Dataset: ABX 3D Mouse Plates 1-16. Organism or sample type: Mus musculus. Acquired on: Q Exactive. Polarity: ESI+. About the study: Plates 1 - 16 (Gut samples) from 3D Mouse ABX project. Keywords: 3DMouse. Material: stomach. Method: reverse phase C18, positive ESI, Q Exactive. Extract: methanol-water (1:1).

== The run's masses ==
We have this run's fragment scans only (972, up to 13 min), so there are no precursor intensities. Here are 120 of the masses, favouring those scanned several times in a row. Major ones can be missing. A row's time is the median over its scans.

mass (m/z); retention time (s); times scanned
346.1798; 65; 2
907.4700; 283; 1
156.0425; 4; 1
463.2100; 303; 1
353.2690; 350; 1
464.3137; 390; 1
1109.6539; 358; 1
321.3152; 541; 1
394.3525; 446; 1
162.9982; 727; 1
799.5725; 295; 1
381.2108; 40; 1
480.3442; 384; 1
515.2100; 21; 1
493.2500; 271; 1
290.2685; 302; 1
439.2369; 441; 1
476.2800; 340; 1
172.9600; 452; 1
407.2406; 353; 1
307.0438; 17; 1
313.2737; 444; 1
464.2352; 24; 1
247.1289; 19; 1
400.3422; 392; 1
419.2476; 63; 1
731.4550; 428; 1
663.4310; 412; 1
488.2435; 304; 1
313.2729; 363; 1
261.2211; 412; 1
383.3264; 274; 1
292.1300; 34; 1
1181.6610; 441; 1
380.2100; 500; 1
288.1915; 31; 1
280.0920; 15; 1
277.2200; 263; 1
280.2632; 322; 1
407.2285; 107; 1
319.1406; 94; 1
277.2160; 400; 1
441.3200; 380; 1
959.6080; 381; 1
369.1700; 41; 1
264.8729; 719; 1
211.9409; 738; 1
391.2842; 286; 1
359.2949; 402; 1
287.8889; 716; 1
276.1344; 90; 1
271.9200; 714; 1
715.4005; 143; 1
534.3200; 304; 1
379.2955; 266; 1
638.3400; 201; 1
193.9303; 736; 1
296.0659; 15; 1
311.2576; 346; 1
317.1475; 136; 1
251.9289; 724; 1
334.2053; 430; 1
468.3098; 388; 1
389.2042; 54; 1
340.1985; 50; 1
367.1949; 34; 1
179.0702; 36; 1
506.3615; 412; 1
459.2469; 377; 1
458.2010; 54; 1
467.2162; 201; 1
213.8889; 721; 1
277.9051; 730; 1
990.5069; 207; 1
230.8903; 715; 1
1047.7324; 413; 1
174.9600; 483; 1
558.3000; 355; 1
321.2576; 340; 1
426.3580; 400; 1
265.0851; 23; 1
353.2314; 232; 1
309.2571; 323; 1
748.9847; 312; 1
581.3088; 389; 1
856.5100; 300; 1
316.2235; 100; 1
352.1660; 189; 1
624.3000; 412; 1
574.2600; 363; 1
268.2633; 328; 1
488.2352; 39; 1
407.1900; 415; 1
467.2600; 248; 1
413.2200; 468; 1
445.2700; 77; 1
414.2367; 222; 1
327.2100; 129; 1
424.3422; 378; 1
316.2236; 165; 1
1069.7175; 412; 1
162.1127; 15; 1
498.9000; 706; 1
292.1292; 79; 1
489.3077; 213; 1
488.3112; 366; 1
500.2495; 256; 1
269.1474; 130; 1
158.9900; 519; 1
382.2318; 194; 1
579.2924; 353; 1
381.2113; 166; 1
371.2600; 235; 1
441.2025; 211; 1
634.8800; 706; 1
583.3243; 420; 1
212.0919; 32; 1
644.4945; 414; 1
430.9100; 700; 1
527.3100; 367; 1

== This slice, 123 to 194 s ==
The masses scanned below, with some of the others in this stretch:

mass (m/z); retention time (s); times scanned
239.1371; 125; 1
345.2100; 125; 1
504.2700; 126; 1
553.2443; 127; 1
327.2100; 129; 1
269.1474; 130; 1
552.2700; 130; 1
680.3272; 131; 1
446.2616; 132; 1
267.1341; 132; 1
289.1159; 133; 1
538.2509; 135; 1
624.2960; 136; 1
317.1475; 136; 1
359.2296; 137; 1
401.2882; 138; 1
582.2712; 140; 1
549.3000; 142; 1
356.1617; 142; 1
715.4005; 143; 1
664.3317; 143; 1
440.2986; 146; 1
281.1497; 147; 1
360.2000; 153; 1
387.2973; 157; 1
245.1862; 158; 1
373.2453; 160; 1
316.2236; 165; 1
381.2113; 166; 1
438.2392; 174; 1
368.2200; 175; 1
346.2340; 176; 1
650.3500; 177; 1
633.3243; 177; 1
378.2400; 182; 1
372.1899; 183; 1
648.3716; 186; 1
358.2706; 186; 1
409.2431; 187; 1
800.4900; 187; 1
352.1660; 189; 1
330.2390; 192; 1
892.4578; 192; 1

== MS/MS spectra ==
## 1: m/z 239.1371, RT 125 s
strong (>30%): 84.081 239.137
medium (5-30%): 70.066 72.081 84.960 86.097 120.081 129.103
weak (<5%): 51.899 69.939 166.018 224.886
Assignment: Likely formula C10H20N2O3 ([M+Na]+, ion C10H20N2NaO3+). Confidence 0.89. Class: Carboxylic acids and derivatives. This ion alone may not settle the call.
Annotated peaks: 70.066 C4H8N+ loss of C6H12NNaO3; 72.081 C4H10N+ loss of C6H10NNaO3; 84.081 C5H10N+ loss of C5H10NNaO3; 86.097 C5H12N+ loss of C5H8NNaO3; 120.081 C8H10N+; 129.103 C6H13N2O+ loss of C4H7NaO2; 239.137 C10H20N2NaO3+ (precursor)

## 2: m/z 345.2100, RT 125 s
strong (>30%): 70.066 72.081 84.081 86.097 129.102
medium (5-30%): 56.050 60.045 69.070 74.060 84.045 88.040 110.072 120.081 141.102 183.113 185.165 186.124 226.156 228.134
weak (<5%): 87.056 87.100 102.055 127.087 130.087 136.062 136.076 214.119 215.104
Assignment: Fragments with one fitting formula: 141.102 C7H13N2O+, 129.102 C6H13N2O+, 120.081 C8H10N+, 110.072 C5H8N3+, 88.040 C3H6NO2+, 86.097 C5H12N+, 84.081 C5H10N+, 84.045 C4H6NO+, 74.060 C3H8NO+, 72.081 C4H10N+, 70.066 C4H8N+, 69.070 C5H9+, 60.045 C2H6NO+, 56.050 C3H6N+. Commonly read as 86.097 (leucine or isoleucine immonium), 84.081 (lysine or pipecolate immonium), 70.066 (proline immonium), though other structures fit.

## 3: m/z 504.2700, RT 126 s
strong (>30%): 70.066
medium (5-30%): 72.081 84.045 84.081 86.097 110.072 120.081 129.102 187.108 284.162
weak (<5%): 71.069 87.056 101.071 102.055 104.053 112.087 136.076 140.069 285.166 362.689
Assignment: Formula candidates: C26H38N3O7+ 0.32. Fragments with one fitting formula: 129.102 C6H13N2O+, 120.081 C8H10N+, 110.072 C5H8N3+, 86.097 C5H12N+, 84.081 C5H10N+, 84.045 C4H6NO+, 72.081 C4H10N+, 70.066 C4H8N+. Commonly read as 86.097 (leucine or isoleucine immonium), 70.066 (proline immonium), though other structures fit.

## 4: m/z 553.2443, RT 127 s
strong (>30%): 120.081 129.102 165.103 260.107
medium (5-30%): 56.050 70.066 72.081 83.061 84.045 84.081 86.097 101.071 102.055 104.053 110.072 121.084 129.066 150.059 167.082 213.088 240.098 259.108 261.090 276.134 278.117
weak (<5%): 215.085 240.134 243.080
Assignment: Ion formula C24H37N6O7S+; adduct and structure open. Confidence 0.99. Class: Polypeptides.
Annotated peaks: 56.050 C3H6N+; 70.066 C4H8N+; 72.081 C4H10N+; 83.061 C4H7N2+; 84.045 C4H6NO+; 84.081 C5H10N+; 86.097 C5H12N+; 101.071 C4H9N2O+; 102.055 C4H8NO2+; 104.053 C4H10NS+; 110.072 C5H8N3+; 120.081 C8H10N+; 129.066 C5H9N2O2+; 129.102 C6H13N2O+; 150.059 C5H12NO2S+; 165.103 C9H13N2O+; 167.082 C8H11N2O2+; 240.098 C10H14N3O4+; 240.134 C11H18N3O3+; 276.134 C14H18N3O3+; 278.117 C10H20N3O4S+

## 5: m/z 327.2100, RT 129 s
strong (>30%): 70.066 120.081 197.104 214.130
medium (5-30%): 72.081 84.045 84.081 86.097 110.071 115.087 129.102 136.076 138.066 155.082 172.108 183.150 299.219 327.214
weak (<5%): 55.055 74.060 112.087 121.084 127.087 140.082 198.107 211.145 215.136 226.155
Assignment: Fragments with one fitting formula: 172.108 C7H14N3O2+, 155.082 C7H11N2O2+, 136.076 C8H10NO+, 129.102 C6H13N2O+, 120.081 C8H10N+, 115.087 C5H11N2O+, 110.071 C5H8N3+, 86.097 C5H12N+, 84.081 C5H10N+, 84.045 C4H6NO+, 72.081 C4H10N+, 70.066 C4H8N+. Commonly read as 120.081 (phenylalanine immonium), 86.097 (leucine or isoleucine immonium), 84.081 (lysine or pipecolate immonium), though other structures fit.

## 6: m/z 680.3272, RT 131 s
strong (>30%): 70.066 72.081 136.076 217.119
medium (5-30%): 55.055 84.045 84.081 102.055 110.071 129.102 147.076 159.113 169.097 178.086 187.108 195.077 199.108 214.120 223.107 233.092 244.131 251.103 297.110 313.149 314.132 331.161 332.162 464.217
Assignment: Fragments with one fitting formula: 169.097 C8H13N2O2+, 159.113 C7H15N2O2+, 136.076 C8H10NO+, 129.102 C6H13N2O+, 110.071 C5H8N3+, 102.055 C4H8NO2+, 84.081 C5H10N+, 84.045 C4H6NO+, 72.081 C4H10N+, 70.066 C4H8N+, 55.055 C4H7+. Commonly read as 136.076 (tyrosine immonium), 84.081 (lysine or pipecolate immonium), 84.045 (glutamate or glutamine fragment), though other structures fit.

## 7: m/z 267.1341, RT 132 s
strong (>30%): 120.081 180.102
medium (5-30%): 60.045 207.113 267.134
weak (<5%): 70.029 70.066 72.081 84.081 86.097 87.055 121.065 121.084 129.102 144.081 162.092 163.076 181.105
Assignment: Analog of Ser-phe (NC(CO)C(=O)NC(Cc1ccccc1)C(=O)O); mass difference +14.0157, +CH2. (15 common, 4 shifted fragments) Likely C13H18N2O4, observed as [M+H]+. Suggests one more CH2 (methylated form or homolog). Treat the relationship as a lead only.
Annotated peaks: 60.045 C2H6NO+; 70.066 C4H8N+ loss of C9H11NO4; 72.081 C4H10N+ loss of C9H9NO4; 84.081 C5H10N+ loss of C8H9NO4; 86.097 C5H12N+ loss of C8H7NO4; 87.055 C3H7N2O+ loss of C10H12O3; 120.081 C8H10N+ loss of C5H9NO4; 129.102 C6H13N2O+ loss of C7H6O3; 144.081 C10H10N+ loss of C3H9NO4; 162.092 C10H12NO+ loss of C3H7NO3; 163.076 C10H11O2+ loss of C3H8N2O2; 180.102 C10H14NO2+ loss of C3H5NO2; 207.113 C11H15N2O2+ loss of C2H4O2; 267.134 C13H19N2O4+ (precursor)

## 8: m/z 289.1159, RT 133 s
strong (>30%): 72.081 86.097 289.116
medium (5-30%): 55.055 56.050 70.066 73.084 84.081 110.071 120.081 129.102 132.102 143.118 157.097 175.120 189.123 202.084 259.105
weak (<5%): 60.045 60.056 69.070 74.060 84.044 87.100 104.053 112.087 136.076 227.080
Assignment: Appears at about the same time as scan 7, and the two masses fit one molecule, C13H18N2O4, as [M+H]+ there and [M+Na]+ here. That would make the ion C13H18N2NaO4+.
Annotated peaks: 55.055 C4H7+; 56.050 C3H6N+; 69.070 C5H9+; 70.066 C4H8N+; 72.081 C4H10N+; 84.044 C4H6NO+; 84.081 C5H10N+; 86.097 C5H12N+; 120.081 C8H10N+ loss of C5H8NNaO4; 129.102 C6H13N2O+ loss of C7H5NaO3; 132.102 C6H14NO2+ loss of C7H4NNaO2; 136.076 C8H10NO+ loss of C5H8NNaO3; 143.118 C7H15N2O+ loss of C6H3NaO3; 157.097 C7H13N2O2+ loss of C6H5NaO2; 202.084 C10H13NNaO2+ loss of C3H5NO2; 227.080 C11H12N2NaO2+ loss of C2H6O2; 259.105 C12H16N2NaO3+ loss of CH2O; 289.116 C13H18N2NaO4+ (precursor)
Chance of each structure for C13H18N2O4 [M+Na]+: COC(=O)C(Cc1ccccc1)NC(=O)C(N)CO (in silico): 14%; something else: 86%

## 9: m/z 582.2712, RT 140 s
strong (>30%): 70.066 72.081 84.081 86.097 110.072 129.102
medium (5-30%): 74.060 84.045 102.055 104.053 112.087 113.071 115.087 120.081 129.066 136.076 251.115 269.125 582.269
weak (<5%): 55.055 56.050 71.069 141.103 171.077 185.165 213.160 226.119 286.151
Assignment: Likely formula C25H39N7O7S ([M+H]+, ion C25H40N7O7S+). Confidence 0.91. Class: Polypeptides. A better scan would help confirm this.
Annotated peaks: 55.055 C4H7+; 56.050 C3H6N+; 70.066 C4H8N+; 72.081 C4H10N+; 74.060 C3H8NO+; 84.045 C4H6NO+; 84.081 C5H10N+; 86.097 C5H12N+; 102.055 C4H8NO2+; 104.053 C4H10NS+; 110.072 C5H8N3+; 112.087 C5H10N3+; 113.071 C5H9N2O+; 115.087 C5H11N2O+; 120.081 C8H10N+; 129.066 C5H9N2O2+; 129.102 C6H13N2O+; 136.076 C8H10NO+; 185.165 C10H21N2O+; 226.119 C10H16N3O3+; 251.115 C11H15N4O3+; 269.125 C11H17N4O4+; 286.151 C11H20N5O4+; 582.269 C25H40N7O7S+ (precursor)
Chance of each structure for C25H39N7O7S [M+H]+: CSCCC(NC(=O)C(CCCNC(=N)N)NC(=O)C(N)CCC(=O)O)C(=O)NC(Cc1ccccc1)C(=O)O (in silico): 20%; something else: 80%

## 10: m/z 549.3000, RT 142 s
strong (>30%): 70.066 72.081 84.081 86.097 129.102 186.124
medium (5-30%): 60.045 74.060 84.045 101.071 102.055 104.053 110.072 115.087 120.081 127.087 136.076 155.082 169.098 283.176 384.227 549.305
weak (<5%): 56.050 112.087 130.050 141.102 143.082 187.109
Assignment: Fragments with one fitting formula: 155.082 C7H11N2O2+, 136.076 C8H10NO+, 129.102 C6H13N2O+, 127.087 C6H11N2O+, 120.081 C8H10N+, 115.087 C5H11N2O+, 110.072 C5H8N3+, 102.055 C4H8NO2+, 101.071 C4H9N2O+, 86.097 C5H12N+, 84.081 C5H10N+, 84.045 C4H6NO+, 74.060 C3H8NO+, 72.081 C4H10N+, 70.066 C4H8N+, 60.045 C2H6NO+. Commonly read as 110.072 (histidine immonium), 86.097 (leucine or isoleucine immonium), 84.081 (lysine or pipecolate immonium), though other structures fit.

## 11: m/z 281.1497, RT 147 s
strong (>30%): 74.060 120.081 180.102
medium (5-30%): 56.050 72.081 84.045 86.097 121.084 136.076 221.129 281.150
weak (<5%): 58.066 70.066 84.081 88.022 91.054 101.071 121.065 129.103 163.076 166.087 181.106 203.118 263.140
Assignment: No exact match. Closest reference: H-Thr-Phe-OH, CC(O)C(N)C(=O)NC(Cc1ccccc1)C(=O)O ([M+H]+ 267.1339), shifted by +14.0157 (+CH2). (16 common, 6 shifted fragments) Likely C14H20N2O4, observed as [M+H]+. Most simply one more CH2 (methylated form or homolog), position undetermined. The link is tentative.
Annotated peaks: 56.050 C3H6N+; 58.066 C3H8N+; 70.066 C4H8N+; 72.081 C4H10N+; 74.060 C3H8NO+; 84.045 C4H6NO+ loss of C10H15NO3; 84.081 C5H10N+ loss of C9H11NO4; 86.097 C5H12N+ loss of C9H9NO4; 91.054 C7H7+ loss of C7H14N2O4; 101.071 C4H9N2O+ loss of C10H12O3; 120.081 C8H10N+ loss of C6H11NO4; 129.103 C6H13N2O+ loss of C8H8O3; 136.076 C8H10NO+ loss of C6H11NO3; 163.076 C10H11O2+ loss of C4H10N2O2; 166.087 C9H12NO2+ loss of C5H9NO2; 180.102 C10H14NO2+ loss of C4H7NO2; 203.118 C12H15N2O+ loss of C2H6O3; 221.129 C12H17N2O2+ loss of C2H4O2; 263.140 C14H19N2O3+ loss of H2O; 281.150 C14H21N2O4+ (precursor)

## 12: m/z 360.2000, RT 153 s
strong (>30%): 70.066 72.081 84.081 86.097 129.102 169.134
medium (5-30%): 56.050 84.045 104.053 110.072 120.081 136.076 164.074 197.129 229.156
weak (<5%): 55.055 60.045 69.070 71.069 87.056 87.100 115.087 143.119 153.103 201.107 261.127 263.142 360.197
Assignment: Fragments with one fitting formula: 169.134 C9H17N2O+, 136.076 C8H10NO+, 129.102 C6H13N2O+, 120.081 C8H10N+, 110.072 C5H8N3+, 86.097 C5H12N+, 84.081 C5H10N+, 84.045 C4H6NO+, 72.081 C4H10N+, 70.066 C4H8N+, 56.050 C3H6N+. Commonly read as 120.081 (phenylalanine immonium), 86.097 (leucine or isoleucine immonium), 84.081 (lysine or pipecolate immonium), though other structures fit.

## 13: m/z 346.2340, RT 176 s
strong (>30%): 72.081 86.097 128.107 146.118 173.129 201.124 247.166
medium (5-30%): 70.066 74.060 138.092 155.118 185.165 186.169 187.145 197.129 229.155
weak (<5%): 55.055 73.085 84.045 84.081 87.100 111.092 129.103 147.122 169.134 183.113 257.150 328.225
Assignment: Likely formula C16H31N3O5 ([M+H]+, ion C16H32N3O5+). Confidence 0.99. Class: Polypeptides.
Annotated peaks: 55.055 C4H7+; 70.066 C4H8N+; 72.081 C4H10N+; 74.060 C3H8NO+; 84.045 C4H6NO+; 86.097 C5H12N+; 128.107 C7H14NO+; 138.092 C8H12NO+; 146.118 C7H16NO2+; 155.118 C8H15N2O+ loss of C8H17NO4; 173.129 C8H17N2O2+ loss of C8H15NO3; 185.165 C10H21N2O+ loss of C6H11NO4; 187.145 C9H19N2O2+ loss of C7H13NO3; 197.129 C10H17N2O2+ loss of C6H15NO3; 201.124 C9H17N2O3+ loss of C7H15NO2; 229.155 C11H21N2O3+ loss of C5H11NO2; 247.166 C11H23N2O4+ loss of C5H9NO

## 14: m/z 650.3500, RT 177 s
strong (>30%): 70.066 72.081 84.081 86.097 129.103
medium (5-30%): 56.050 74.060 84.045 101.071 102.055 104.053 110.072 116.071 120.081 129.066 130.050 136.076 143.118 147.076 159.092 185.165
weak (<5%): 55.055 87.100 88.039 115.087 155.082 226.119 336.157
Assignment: Tentative composition C30H48N7O9+. This ion alone may not settle the call. Confidence 0.83.
Annotated peaks: 56.050 C3H6N+; 70.066 C4H8N+; 72.081 C4H10N+; 74.060 C3H8NO+; 84.045 C4H6NO+; 84.081 C5H10N+; 86.097 C5H12N+; 101.071 C4H9N2O+; 102.055 C4H8NO2+; 110.072 C5H8N3+; 116.071 C5H10NO2+; 120.081 C8H10N+; 129.066 C5H9N2O2+; 129.103 C6H13N2O+; 130.050 C5H8NO3+; 136.076 C8H10NO+; 143.118 C7H15N2O+; 147.076 C5H11N2O3+; 159.092 C10H11N2+; 185.165 C10H21N2O+

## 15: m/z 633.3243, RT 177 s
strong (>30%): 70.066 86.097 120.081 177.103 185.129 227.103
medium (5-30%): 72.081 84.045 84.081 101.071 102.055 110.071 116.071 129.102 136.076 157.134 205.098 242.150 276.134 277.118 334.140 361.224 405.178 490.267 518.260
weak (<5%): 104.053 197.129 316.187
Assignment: Likely formula C30H44N6O9 ([M+H]+, ion C30H45N6O9+). Confidence 0.96. Class: Polypeptides.
Annotated peaks: 70.066 C4H8N+; 72.081 C4H10N+; 84.045 C4H6NO+; 84.081 C5H10N+; 86.097 C5H12N+; 101.071 C4H9N2O+; 102.055 C4H8NO2+; 110.071 C5H8N3+; 116.071 C5H10NO2+; 120.081 C8H10N+; 129.102 C6H13N2O+; 136.076 C8H10NO+; 157.134 C8H17N2O+; 177.103 C10H13N2O+; 185.129 C9H17N2O2+; 197.129 C10H17N2O2+; 205.098 C11H13N2O2+; 227.103 C10H15N2O4+; 242.150 C11H20N3O3+; 316.187 C14H26N3O5+; 334.140 C16H20N3O5+; 361.224 C19H29N4O3+; 405.178 C19H25N4O6+; 490.267 C24H36N5O6+ loss of C6H9NO3; 518.260 C25H36N5O7+ loss of C5H9NO2
Chance of each structure for C30H44N6O9 [M+H]+: CC(C)CC(N)C(=O)NC(C)C(=O)NCC(=O)NC(Cc1ccccc1)C(=O)NC(CCC(=O)O)C(=O)N1CCCC1C(=O)O (in silico): 11%; something else: 89%

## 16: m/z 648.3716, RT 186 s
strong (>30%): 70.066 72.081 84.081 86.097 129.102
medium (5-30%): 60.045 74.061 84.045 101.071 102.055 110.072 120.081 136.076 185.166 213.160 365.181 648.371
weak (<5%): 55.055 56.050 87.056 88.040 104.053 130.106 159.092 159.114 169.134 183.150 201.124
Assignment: Fragments with one fitting formula: 136.076 C8H10NO+, 129.102 C6H13N2O+, 120.081 C8H10N+, 110.072 C5H8N3+, 102.055 C4H8NO2+, 101.071 C4H9N2O+, 86.097 C5H12N+, 84.081 C5H10N+, 84.045 C4H6NO+, 74.061 C3H8NO+, 72.081 C4H10N+, 70.066 C4H8N+, 60.045 C2H6NO+. Commonly read as 136.076 (tyrosine immonium), 120.081 (phenylalanine immonium), 110.072 (histidine immonium), though other structures fit.

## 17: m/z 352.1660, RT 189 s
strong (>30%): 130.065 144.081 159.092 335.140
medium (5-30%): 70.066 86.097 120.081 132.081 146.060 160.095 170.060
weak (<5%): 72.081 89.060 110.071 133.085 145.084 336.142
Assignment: Neutral formula C20H21N3O3 ([M+H]+); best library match Trp-Phe, SMILES NC(Cc1c[nH]c2ccccc12)C(=O)NC(Cc1ccccc1)C(=O)O. Class: Organic acids and derivatives > Carboxylic acids and derivatives.
Annotated peaks: 120.081 C8H10N+ phenylalanine immonium; 130.065 C9H8N+ indolylmethyl (quinolinium); 132.081 C9H10N+ (piece *Cc1c[nH]c2ccccc12); 144.081 C10H10N+; 146.060 C9H8NO+; 159.092 C10H11N2+ tryptophan immonium; 170.060 C11H8NO+ loss of C9H14N2O2; 335.140 C20H19N2O3+ loss of NH3

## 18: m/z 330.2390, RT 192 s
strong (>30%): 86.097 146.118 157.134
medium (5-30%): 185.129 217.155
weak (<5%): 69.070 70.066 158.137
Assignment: Likely formula C16H31N3O4 ([M+H]+, ion C16H32N3O4+). Confidence 0.99. Class: Polypeptides.
Annotated peaks: 86.097 C5H12N+; 146.118 C7H16NO2+ loss of C9H16N2O2; 157.134 C8H17N2O+ loss of C8H15NO3; 185.129 C9H17N2O2+ loss of C7H15NO2; 217.155 C10H21N2O3+ loss of C6H11NO

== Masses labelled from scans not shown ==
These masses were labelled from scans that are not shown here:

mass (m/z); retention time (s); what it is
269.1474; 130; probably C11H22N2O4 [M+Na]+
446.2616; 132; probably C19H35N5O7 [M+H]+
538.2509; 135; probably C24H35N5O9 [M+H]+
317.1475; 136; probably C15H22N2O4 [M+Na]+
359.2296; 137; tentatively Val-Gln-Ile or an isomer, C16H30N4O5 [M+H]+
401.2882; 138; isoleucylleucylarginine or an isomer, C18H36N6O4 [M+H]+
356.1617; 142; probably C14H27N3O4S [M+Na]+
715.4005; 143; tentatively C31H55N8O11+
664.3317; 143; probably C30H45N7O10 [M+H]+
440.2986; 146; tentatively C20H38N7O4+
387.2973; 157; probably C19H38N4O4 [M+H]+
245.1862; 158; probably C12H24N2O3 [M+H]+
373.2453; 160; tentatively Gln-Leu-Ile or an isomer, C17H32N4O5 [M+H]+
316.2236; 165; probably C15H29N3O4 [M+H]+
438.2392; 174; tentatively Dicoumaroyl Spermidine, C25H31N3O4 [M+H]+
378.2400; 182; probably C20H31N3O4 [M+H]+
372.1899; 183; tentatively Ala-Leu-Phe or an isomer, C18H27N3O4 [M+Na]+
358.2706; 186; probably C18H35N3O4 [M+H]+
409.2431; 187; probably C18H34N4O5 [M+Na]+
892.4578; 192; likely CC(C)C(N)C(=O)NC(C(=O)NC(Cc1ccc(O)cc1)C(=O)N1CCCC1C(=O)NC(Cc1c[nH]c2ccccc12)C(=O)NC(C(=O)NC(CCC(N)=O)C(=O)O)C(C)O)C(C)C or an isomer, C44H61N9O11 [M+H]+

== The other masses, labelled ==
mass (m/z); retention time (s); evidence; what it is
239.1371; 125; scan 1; probably C10H20N2O3 [M+Na]+
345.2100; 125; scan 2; not assigned
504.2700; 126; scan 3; not assigned
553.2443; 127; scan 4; C24H37N6O7S+
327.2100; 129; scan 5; not assigned
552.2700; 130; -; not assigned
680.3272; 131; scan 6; not assigned
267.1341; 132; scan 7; probably C13H18N2O4 [M+H]+
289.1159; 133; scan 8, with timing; probably [M+Na]+ of the molecule that gives 267.1341 (C13H18N2O4)
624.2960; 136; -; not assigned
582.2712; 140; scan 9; probably C25H39N7O7S [M+H]+
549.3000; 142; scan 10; not assigned
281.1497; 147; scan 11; probably C14H20N2O4 [M+H]+
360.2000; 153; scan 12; not assigned
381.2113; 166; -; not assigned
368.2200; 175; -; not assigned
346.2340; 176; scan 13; probably C16H31N3O5 [M+H]+
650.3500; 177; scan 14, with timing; probably [M+NH4]+ of the molecule that gives 633.3243 (C30H44N6O9)
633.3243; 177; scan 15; probably C30H44N6O9 [M+H]+
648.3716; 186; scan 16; not assigned
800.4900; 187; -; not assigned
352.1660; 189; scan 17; putatively Trp-Phe, C20H21N3O3 [M+H]+
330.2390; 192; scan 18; probably C16H31N3O4 [M+H]+

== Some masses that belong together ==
- At 132 s, 2 masses probably come from one molecule, C13H18N2O4: 267.1341 [M+H]+ and 289.1159 [M+Na]+.
- At 177 s, 2 masses probably come from one molecule, C30H44N6O9: 633.3243 [M+H]+ and 650.3500 [M+NH4]+.